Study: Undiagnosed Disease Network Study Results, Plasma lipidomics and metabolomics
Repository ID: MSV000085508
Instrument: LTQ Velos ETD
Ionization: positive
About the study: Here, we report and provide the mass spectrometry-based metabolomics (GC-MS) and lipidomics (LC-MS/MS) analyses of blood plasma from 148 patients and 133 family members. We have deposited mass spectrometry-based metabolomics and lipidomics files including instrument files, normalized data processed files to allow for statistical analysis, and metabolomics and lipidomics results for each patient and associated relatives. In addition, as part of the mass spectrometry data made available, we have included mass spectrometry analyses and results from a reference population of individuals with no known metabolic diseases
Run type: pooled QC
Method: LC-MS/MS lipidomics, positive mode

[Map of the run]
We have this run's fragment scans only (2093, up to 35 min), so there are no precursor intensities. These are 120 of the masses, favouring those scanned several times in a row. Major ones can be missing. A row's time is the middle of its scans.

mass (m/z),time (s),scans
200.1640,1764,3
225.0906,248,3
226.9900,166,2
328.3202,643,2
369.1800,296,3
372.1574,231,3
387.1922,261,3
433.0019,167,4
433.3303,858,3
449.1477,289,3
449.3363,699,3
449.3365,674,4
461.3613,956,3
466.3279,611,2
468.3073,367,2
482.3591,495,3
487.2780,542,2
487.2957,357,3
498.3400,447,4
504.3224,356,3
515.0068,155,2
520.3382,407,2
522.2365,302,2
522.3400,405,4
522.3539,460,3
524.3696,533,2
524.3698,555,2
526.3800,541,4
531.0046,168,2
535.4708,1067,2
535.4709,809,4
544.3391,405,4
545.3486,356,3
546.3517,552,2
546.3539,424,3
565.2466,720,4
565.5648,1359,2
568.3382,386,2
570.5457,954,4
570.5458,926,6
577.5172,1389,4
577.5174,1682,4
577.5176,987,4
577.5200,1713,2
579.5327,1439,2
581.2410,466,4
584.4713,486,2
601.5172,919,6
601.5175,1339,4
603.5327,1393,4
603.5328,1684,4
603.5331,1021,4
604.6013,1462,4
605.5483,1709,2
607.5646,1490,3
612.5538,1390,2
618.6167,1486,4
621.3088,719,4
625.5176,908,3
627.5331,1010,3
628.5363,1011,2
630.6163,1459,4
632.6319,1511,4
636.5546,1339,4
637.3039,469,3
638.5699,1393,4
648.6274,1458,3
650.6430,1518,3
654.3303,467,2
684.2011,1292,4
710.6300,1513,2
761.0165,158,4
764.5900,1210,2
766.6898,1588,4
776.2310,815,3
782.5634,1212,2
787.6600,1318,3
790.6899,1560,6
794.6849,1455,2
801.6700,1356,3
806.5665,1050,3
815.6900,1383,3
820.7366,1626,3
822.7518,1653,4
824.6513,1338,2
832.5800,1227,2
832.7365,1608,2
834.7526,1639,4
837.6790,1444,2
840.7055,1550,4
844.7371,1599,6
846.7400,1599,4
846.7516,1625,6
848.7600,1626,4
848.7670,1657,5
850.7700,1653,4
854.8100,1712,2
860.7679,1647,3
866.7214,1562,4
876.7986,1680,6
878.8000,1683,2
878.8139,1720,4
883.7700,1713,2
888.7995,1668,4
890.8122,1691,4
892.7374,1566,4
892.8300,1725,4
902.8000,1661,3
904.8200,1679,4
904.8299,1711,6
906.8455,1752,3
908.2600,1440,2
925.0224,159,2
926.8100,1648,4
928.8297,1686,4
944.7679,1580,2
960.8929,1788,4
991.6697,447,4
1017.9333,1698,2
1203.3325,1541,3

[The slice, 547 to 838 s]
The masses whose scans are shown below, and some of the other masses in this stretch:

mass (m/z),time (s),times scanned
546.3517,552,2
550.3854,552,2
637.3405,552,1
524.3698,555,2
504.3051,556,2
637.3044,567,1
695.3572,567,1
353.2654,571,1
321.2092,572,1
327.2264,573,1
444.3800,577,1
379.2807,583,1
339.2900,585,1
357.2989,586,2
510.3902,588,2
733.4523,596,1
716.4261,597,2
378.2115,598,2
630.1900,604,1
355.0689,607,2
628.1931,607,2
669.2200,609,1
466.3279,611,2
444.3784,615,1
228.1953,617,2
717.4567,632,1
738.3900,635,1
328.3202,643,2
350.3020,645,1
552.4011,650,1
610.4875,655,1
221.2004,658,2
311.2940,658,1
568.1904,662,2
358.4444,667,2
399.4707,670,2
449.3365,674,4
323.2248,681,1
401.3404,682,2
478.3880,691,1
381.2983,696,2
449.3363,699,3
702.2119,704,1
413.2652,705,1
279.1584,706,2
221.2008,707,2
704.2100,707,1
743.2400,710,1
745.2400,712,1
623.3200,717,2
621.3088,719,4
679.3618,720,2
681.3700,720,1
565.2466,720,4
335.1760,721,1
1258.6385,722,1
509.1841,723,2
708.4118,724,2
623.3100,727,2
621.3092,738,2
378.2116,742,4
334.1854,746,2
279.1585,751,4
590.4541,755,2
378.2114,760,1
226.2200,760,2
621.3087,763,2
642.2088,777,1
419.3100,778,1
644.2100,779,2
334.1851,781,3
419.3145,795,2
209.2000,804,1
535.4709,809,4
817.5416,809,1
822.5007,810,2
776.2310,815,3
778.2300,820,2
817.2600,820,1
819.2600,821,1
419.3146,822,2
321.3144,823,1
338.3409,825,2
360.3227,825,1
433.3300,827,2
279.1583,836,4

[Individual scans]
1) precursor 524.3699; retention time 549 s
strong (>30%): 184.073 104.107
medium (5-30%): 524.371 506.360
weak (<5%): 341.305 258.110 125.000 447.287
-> Lipid: LPC 18:0 (C26H54NO7P, [M+H]+).
Peak assignments: m/z 104.107 C5H14NO+; m/z 184.073 C5H15NO4P+; m/z 506.360 C26H53NO6P+ (loss of H2O); m/z 524.371 precursor

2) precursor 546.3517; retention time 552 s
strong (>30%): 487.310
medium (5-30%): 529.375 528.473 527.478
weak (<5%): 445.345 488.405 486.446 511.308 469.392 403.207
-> Elutes with scan 1, and together they fit one molecule, C26H54NO7P, as [M+H]+ there and [M+Na]+ here. The ion is then C26H54NNaO7P+.

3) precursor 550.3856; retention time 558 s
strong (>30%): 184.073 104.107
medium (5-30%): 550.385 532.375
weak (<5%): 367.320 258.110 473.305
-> LPC 20:1, C28H56NO7P, [M+H]+; lysophosphatidylcholine by its class-specific fragments.
Peak assignments: m/z 104.107 C5H14NO+; m/z 184.073 C5H15NO4P+; m/z 532.375 C28H55NO6P+ (loss of H2O); m/z 550.385 precursor

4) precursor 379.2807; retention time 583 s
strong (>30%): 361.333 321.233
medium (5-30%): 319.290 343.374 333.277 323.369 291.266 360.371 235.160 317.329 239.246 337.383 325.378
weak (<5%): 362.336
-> Ion formula C21H40NaO4+; adduct and structure open. This ion alone may not settle the call. Much of the strong signal is not assigned to this ion.

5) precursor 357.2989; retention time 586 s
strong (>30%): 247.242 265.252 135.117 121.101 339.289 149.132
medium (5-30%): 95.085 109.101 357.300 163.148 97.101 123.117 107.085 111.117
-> C21H40O4, seen as [M+H]+: MG 18:1. Compound class: monoacylglycerol.
Peak assignments: m/z 95.085 C7H11+; m/z 97.101 C7H13+; m/z 107.085 C8H11+; m/z 109.101 C8H13+; m/z 111.117 C8H15+; m/z 121.101 C9H13+; m/z 123.117 C9H15+; m/z 135.117 C10H15+; m/z 149.132 C11H17+; m/z 163.148 C12H19+; m/z 247.242 C18H31+; m/z 265.252 C18H33O+ (loss of C3H8O3); m/z 339.289 C21H39O3+ (loss of H2O); m/z 357.300 precursor

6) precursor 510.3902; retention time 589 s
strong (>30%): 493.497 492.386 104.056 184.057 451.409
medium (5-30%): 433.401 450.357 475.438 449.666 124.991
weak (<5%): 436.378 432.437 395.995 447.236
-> Ion formula C26H57NO6P+; adduct and structure open. A better scan would help confirm this. Much of the strong signal is not assigned to this ion.

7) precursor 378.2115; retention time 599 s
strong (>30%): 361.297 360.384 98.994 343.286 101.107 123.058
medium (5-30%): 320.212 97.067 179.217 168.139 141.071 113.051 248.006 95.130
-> Best ion formula, uncertain: C17H32NO8+. A better scan would help confirm this. Much of the strong signal is not assigned to this ion.

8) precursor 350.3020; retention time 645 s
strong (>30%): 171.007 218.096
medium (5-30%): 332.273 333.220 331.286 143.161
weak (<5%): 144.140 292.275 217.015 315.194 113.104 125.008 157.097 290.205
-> Ion formula C20H41NNaO2+; adduct and structure open. This ion alone may not settle the call.

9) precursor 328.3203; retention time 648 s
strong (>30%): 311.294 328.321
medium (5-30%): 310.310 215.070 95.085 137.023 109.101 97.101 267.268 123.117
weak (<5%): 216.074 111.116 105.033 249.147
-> [M+H]+ of C20H41NO2; probably NAE 18:0, CCCCCCCCCCCCCCCCCC(=O)NCCO or a near isomer. (p = 0.72). Likely class: Organonitrogen compounds.
Peak assignments: m/z 95.085 C7H11+; m/z 97.101 C7H13+; m/z 109.101 C8H13+; m/z 123.117 C9H15+; m/z 267.268 C18H35O+ (loss of C2H7NO); m/z 310.310 C20H40NO+ (loss of H2O); m/z 311.294 C20H39O2+ (loss of NH3); m/z 328.321 precursor

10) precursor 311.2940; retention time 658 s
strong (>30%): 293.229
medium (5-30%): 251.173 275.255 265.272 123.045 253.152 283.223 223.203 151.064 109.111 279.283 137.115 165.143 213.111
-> Best ion formula, uncertain: C20H39O2+. A better scan would help confirm this. Much of the strong signal is not assigned to this ion.

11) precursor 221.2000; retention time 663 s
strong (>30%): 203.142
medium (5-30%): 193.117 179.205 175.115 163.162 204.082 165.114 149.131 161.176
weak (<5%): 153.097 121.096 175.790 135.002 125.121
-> No annotation.

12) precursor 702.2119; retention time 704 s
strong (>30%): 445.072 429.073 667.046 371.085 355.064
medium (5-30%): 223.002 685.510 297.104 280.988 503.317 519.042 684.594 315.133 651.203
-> Likely siloxane background ion. A better scan would help confirm this. (p = 0.93)

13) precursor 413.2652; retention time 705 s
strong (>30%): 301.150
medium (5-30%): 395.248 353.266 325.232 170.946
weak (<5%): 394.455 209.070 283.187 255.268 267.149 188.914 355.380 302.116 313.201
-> Best ion formula, uncertain: C24H38NaO4+. A better scan would help confirm this. Much of the strong signal is not assigned to this ion.

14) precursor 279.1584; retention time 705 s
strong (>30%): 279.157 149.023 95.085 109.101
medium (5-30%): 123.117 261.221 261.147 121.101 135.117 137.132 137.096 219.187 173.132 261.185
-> Likely formula C16H22O4 ([M+H]+, ion C16H23O4+). (p = 0.92). Likely class: Benzene and substituted derivatives.
Peak assignments: m/z 95.085 C7H11+; m/z 109.101 C8H13+; m/z 121.101 C9H13+; m/z 123.117 C9H15+; m/z 135.117 C10H15+; m/z 137.096 C9H13O+; m/z 137.132 C10H17+; m/z 149.023 C8H5O3+; m/z 173.132 C13H17+; m/z 279.157 precursor
Possible structures for C16H22O4 [M+H]+ (probability): Dibutyl phthalate, CCCCOC(=O)c1ccccc1C(=O)OCCCC 0.20; Diisobutyl phthalate, CC(C)COC(=O)c1ccccc1C(=O)OCC(C)C 0.11; MEHP, CCCCC(CC)COC(=O)c1ccccc1C(=O)O 0.06; Octyl hydrogen phthalate, CCCCCCCCOC(=O)c1ccccc1C(=O)O 0.04; other 0.59

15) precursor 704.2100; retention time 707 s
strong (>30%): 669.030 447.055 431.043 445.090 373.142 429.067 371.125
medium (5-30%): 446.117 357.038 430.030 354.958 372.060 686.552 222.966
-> Likely siloxane background ion. A better scan would help confirm this. (p = 0.93)

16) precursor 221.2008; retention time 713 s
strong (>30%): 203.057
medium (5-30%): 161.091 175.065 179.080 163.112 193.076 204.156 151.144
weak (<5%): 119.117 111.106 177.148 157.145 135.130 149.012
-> Best ion formula, uncertain: C14H25N2+. A better scan would help confirm this. Much of the strong signal is not assigned to this ion.

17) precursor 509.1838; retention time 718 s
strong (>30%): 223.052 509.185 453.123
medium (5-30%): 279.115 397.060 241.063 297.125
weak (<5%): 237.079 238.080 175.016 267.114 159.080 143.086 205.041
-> Likely metal adduct ion. (p = 0.66)

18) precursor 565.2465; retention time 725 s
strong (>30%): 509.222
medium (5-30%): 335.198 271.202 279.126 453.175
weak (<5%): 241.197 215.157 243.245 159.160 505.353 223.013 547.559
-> Candidate ion formulas, none certain: C30H37N4O5S+, score 0.09.

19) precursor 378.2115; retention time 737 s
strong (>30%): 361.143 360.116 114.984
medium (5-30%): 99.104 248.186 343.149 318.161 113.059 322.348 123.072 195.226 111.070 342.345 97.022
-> By mass alone: 113.059 C6H9O2+.

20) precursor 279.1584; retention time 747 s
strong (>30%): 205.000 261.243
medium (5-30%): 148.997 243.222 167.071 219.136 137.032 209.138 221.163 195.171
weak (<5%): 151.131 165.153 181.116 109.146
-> Best ion formula, uncertain: C16H23O4+. Much of the strong signal is not assigned to this ion.

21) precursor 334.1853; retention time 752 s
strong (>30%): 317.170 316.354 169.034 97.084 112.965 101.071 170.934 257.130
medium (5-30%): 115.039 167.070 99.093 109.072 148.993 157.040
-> By mass alone: 115.039 C5H7O3+, 101.071 C4H9N2O+.

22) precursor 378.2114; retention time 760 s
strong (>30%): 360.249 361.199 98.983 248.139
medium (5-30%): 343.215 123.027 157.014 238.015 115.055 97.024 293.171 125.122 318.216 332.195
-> Best ion formula, uncertain: C17H32NO8+. A better scan would help confirm this. Much of the strong signal is not assigned to this ion.

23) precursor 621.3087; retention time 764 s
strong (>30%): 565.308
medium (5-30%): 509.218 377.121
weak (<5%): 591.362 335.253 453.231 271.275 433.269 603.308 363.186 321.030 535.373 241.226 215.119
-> Ion formula C33H51O7P2+; adduct and structure open. A better scan would help confirm this. Much of the strong signal is not assigned to this ion.

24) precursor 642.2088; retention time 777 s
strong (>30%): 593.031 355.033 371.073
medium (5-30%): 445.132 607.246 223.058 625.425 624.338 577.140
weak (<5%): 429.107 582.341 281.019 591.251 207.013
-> Likely siloxane background ion. A better scan would help confirm this. (p = 0.93)

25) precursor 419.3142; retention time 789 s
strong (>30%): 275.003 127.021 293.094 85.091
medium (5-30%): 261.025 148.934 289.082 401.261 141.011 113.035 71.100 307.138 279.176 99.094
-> Ion formula C26H43O4+; adduct and structure open. A better scan would help confirm this. Much of the strong signal is not assigned to this ion.

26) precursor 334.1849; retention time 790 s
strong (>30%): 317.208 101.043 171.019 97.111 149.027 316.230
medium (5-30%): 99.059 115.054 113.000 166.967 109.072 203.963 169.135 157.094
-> Ion formula C15H28NO7+; adduct and structure open. A better scan would help confirm this. Much of the strong signal is not assigned to this ion.

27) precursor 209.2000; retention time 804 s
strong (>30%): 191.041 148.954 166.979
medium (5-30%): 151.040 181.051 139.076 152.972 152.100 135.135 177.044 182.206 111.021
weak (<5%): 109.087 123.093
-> Best ion formula, uncertain: C13H25N2+. A better scan would help confirm this. Much of the strong signal is not assigned to this ion.

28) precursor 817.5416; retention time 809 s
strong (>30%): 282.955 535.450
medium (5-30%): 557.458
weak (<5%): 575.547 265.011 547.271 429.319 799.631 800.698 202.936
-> Best ion formula, uncertain: C48H73N4O7+. This ion alone may not settle the call. Much of the strong signal is not assigned to this ion.

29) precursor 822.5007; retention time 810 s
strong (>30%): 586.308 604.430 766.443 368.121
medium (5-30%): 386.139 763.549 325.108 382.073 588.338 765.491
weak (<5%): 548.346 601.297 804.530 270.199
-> Best ion formula, uncertain: C48H69N3NaO7+. A better scan would help confirm this.

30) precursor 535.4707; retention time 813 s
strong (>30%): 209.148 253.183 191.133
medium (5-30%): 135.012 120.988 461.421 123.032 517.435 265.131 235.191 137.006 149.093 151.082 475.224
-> Ion formula C34H63O4+; adduct and structure open. A better scan would help confirm this. Much of the strong signal is not assigned to this ion.

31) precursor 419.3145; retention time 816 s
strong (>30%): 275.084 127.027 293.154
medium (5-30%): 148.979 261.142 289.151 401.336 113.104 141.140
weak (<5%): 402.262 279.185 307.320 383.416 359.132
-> Best ion formula, uncertain: C26H43O4+. A better scan would help confirm this. Much of the strong signal is not assigned to this ion.

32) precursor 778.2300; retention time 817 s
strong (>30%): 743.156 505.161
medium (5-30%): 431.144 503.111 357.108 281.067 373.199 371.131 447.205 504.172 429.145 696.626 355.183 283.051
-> Likely siloxane background ion. A better scan would help confirm this. (p = 0.93)

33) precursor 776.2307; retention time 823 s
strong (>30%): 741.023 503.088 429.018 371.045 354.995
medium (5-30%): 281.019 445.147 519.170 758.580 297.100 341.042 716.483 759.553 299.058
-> Likely siloxane background ion. A better scan would help confirm this. (p = 0.93)

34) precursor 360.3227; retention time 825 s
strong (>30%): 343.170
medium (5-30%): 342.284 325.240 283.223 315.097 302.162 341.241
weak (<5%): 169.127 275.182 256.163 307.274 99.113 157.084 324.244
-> Ion formula C22H43NNaO+; adduct and structure open. This ion alone may not settle the call. Much of the strong signal is not assigned to this ion.

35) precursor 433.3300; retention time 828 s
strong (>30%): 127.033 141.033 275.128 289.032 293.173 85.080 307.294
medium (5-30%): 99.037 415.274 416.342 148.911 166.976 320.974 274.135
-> Best ion formula, uncertain: C27H45O4+. Much of the strong signal is not assigned to this ion.

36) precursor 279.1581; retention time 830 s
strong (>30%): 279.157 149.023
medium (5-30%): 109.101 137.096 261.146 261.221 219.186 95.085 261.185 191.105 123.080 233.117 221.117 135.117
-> Likely formula C16H22O4 ([M+H]+, ion C16H23O4+). (p = 0.70). Likely class: Benzene and substituted derivatives. A better scan would help confirm this.
Peak assignments: m/z 95.085 C7H11+; m/z 109.101 C8H13+; m/z 123.080 C8H11O+; m/z 135.117 C10H15+; m/z 137.096 C9H13O+; m/z 149.023 C8H5O3+; m/z 221.117 C13H17O3+ (loss of C3H6O); m/z 233.117 C14H17O3+ (loss of C2H6O); m/z 279.157 precursor
Possible structures for C16H22O4 [M+H]+ (probability): Dibutyl phthalate, CCCCOC(=O)c1ccccc1C(=O)OCCCC 0.08; Octyl hydrogen phthalate, CCCCCCCCOC(=O)c1ccccc1C(=O)O 0.03; other 0.89

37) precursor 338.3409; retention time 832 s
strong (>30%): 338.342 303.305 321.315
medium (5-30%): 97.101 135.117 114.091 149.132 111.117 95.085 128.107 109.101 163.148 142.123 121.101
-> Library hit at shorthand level: FA 22:1 amide | C22H43NO | [M+H]+. Compound class: fatty acid amide.
Peak assignments: m/z 97.101 C7H13+; m/z 109.101 C8H13+; m/z 111.117 C8H15+; m/z 114.091 C6H12NO+; m/z 121.101 C9H13+; m/z 128.107 C7H14NO+; m/z 135.117 C10H15+; m/z 142.123 C8H16NO+; m/z 149.132 C11H17+; m/z 163.148 C12H19+; m/z 303.305 C22H39+ (loss of H2O + NH3); m/z 321.315 C22H41O+ (loss of NH3); m/z 338.342 precursor

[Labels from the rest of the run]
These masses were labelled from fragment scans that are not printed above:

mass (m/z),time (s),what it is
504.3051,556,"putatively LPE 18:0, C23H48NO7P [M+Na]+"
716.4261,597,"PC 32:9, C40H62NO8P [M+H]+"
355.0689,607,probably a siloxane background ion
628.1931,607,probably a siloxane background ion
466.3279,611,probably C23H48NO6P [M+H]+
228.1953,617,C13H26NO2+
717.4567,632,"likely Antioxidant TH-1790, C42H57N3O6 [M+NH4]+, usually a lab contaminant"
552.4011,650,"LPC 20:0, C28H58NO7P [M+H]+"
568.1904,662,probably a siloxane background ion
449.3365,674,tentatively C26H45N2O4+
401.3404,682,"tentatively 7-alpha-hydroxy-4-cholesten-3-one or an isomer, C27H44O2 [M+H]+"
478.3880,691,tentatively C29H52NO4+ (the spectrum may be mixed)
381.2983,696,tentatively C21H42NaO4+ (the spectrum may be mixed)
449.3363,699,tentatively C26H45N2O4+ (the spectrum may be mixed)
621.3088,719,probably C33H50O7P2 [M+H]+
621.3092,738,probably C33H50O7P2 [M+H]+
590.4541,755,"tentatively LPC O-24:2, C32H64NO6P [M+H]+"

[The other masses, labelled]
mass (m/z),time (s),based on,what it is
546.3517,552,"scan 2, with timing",probably [M+Na]+ of the molecule that gives 524.3698 (LPC 18:0)
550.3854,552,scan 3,"LPC 20:1, C28H56NO7P [M+H]+"
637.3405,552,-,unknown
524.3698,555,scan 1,"LPC 18:0, C26H54NO7P [M+H]+"
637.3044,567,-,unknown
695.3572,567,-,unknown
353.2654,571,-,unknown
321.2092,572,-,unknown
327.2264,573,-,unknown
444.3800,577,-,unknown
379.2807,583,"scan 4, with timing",probably [M+Na]+ of the molecule that gives 357.2989 (putatively MG 18:1)
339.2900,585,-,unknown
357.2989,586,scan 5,"putatively MG 18:1, C21H40O4 [M+H]+"
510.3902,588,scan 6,probably C26H57NO6P+ (the spectrum may be mixed)
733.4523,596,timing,probably [M+NH4]+ of the molecule that gives 716.4261 (PC 32:9)
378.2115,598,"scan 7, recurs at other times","tentatively C17H32NO8+ (the spectrum may be mixed) (perhaps background, or a peak's tail)"
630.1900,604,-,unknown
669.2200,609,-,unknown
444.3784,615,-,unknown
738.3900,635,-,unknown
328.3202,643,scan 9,"likely NAE 18:0 or an isomer, C20H41NO2 [M+H]+"
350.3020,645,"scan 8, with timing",probably [M+Na]+ of the molecule that gives 328.3202 (likely NAE 18:0 or an isomer)
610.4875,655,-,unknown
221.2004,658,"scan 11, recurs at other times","unknown (perhaps background, or a peak's tail)"
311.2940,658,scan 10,tentatively C20H39O2+ (the spectrum may be mixed)
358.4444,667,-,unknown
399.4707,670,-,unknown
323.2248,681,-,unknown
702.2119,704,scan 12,probably a siloxane background ion
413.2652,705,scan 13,tentatively C24H38NaO4+ (the spectrum may be mixed)
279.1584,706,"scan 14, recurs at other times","probably C16H22O4 [M+H]+ (perhaps background, or a peak's tail)"
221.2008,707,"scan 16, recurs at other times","tentatively C14H25N2+ (the spectrum may be mixed) (perhaps background, or a peak's tail)"
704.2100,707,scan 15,probably a siloxane background ion
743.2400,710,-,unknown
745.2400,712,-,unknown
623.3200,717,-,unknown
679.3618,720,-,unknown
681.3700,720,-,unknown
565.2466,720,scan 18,unknown
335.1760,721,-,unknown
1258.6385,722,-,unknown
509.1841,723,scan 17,probably a metal adduct ion
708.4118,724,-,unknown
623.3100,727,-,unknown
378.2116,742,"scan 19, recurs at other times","unknown (perhaps background, or a peak's tail)"
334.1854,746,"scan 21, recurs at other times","unknown (perhaps background, or a peak's tail)"
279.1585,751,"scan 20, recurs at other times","tentatively C16H23O4+ (the spectrum may be mixed) (perhaps background, or a peak's tail)"
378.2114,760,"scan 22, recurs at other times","tentatively C17H32NO8+ (the spectrum may be mixed) (perhaps background, or a peak's tail)"
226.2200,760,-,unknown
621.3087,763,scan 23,probably C33H51O7P2+ (the spectrum may be mixed)
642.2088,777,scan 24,probably a siloxane background ion
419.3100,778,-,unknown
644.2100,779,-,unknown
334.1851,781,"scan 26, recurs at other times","probably C15H28NO7+ (the spectrum may be mixed) (perhaps background, or a peak's tail)"
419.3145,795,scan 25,probably C26H43O4+ (the spectrum may be mixed)
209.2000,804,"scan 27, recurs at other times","tentatively C13H25N2+ (the spectrum may be mixed) (perhaps background, or a peak's tail)"
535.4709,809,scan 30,probably C34H63O4+ (the spectrum may be mixed)
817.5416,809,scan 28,tentatively C48H73N4O7+ (the spectrum may be mixed)
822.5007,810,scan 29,tentatively C48H69N3NaO7+
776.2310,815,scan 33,probably a siloxane background ion
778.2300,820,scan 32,probably a siloxane background ion
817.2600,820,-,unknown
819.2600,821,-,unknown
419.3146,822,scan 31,tentatively C26H43O4+ (the spectrum may be mixed)
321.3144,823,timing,"probably [M+H-NH3]+ of the molecule that gives 338.3409 (putatively FA 22:1 amide), usually a lab contaminant"
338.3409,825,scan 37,"putatively FA 22:1 amide, C22H43NO [M+H]+, usually a lab contaminant"
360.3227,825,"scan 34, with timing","probably [M+Na]+ of the molecule that gives 338.3409 (putatively FA 22:1 amide), usually a lab contaminant"
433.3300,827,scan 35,tentatively C27H45O4+ (the spectrum may be mixed)
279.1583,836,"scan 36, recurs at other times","probably C16H22O4 [M+H]+ (perhaps background, or a peak's tail)"

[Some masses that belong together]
- At 555 s, 2 masses probably come from one molecule, LPC 18:0 (C26H54NO7P): 524.3698 [M+H]+ and 546.3517 [M+Na]+.
- At 586 s, 2 masses probably come from one molecule, putatively MG 18:1 (C21H40O4): 357.2989 [M+H]+ and 379.2807 [M+Na]+.
- At 597 s, 2 masses probably come from one molecule, PC 32:9 (C40H62NO8P): 716.4261 [M+H]+ and 733.4523 [M+NH4]+.
- At 643 s, 2 masses probably come from one molecule, likely NAE 18:0 or an isomer (C20H41NO2): 328.3202 [M+H]+ and 350.3020 [M+Na]+.
- At 825 s, 3 masses probably come from one molecule, putatively FA 22:1 amide (C22H43NO), usually a lab contaminant: 338.3409 [M+H]+, 360.3227 [M+Na]+ and 321.3144 [M+H-NH3]+.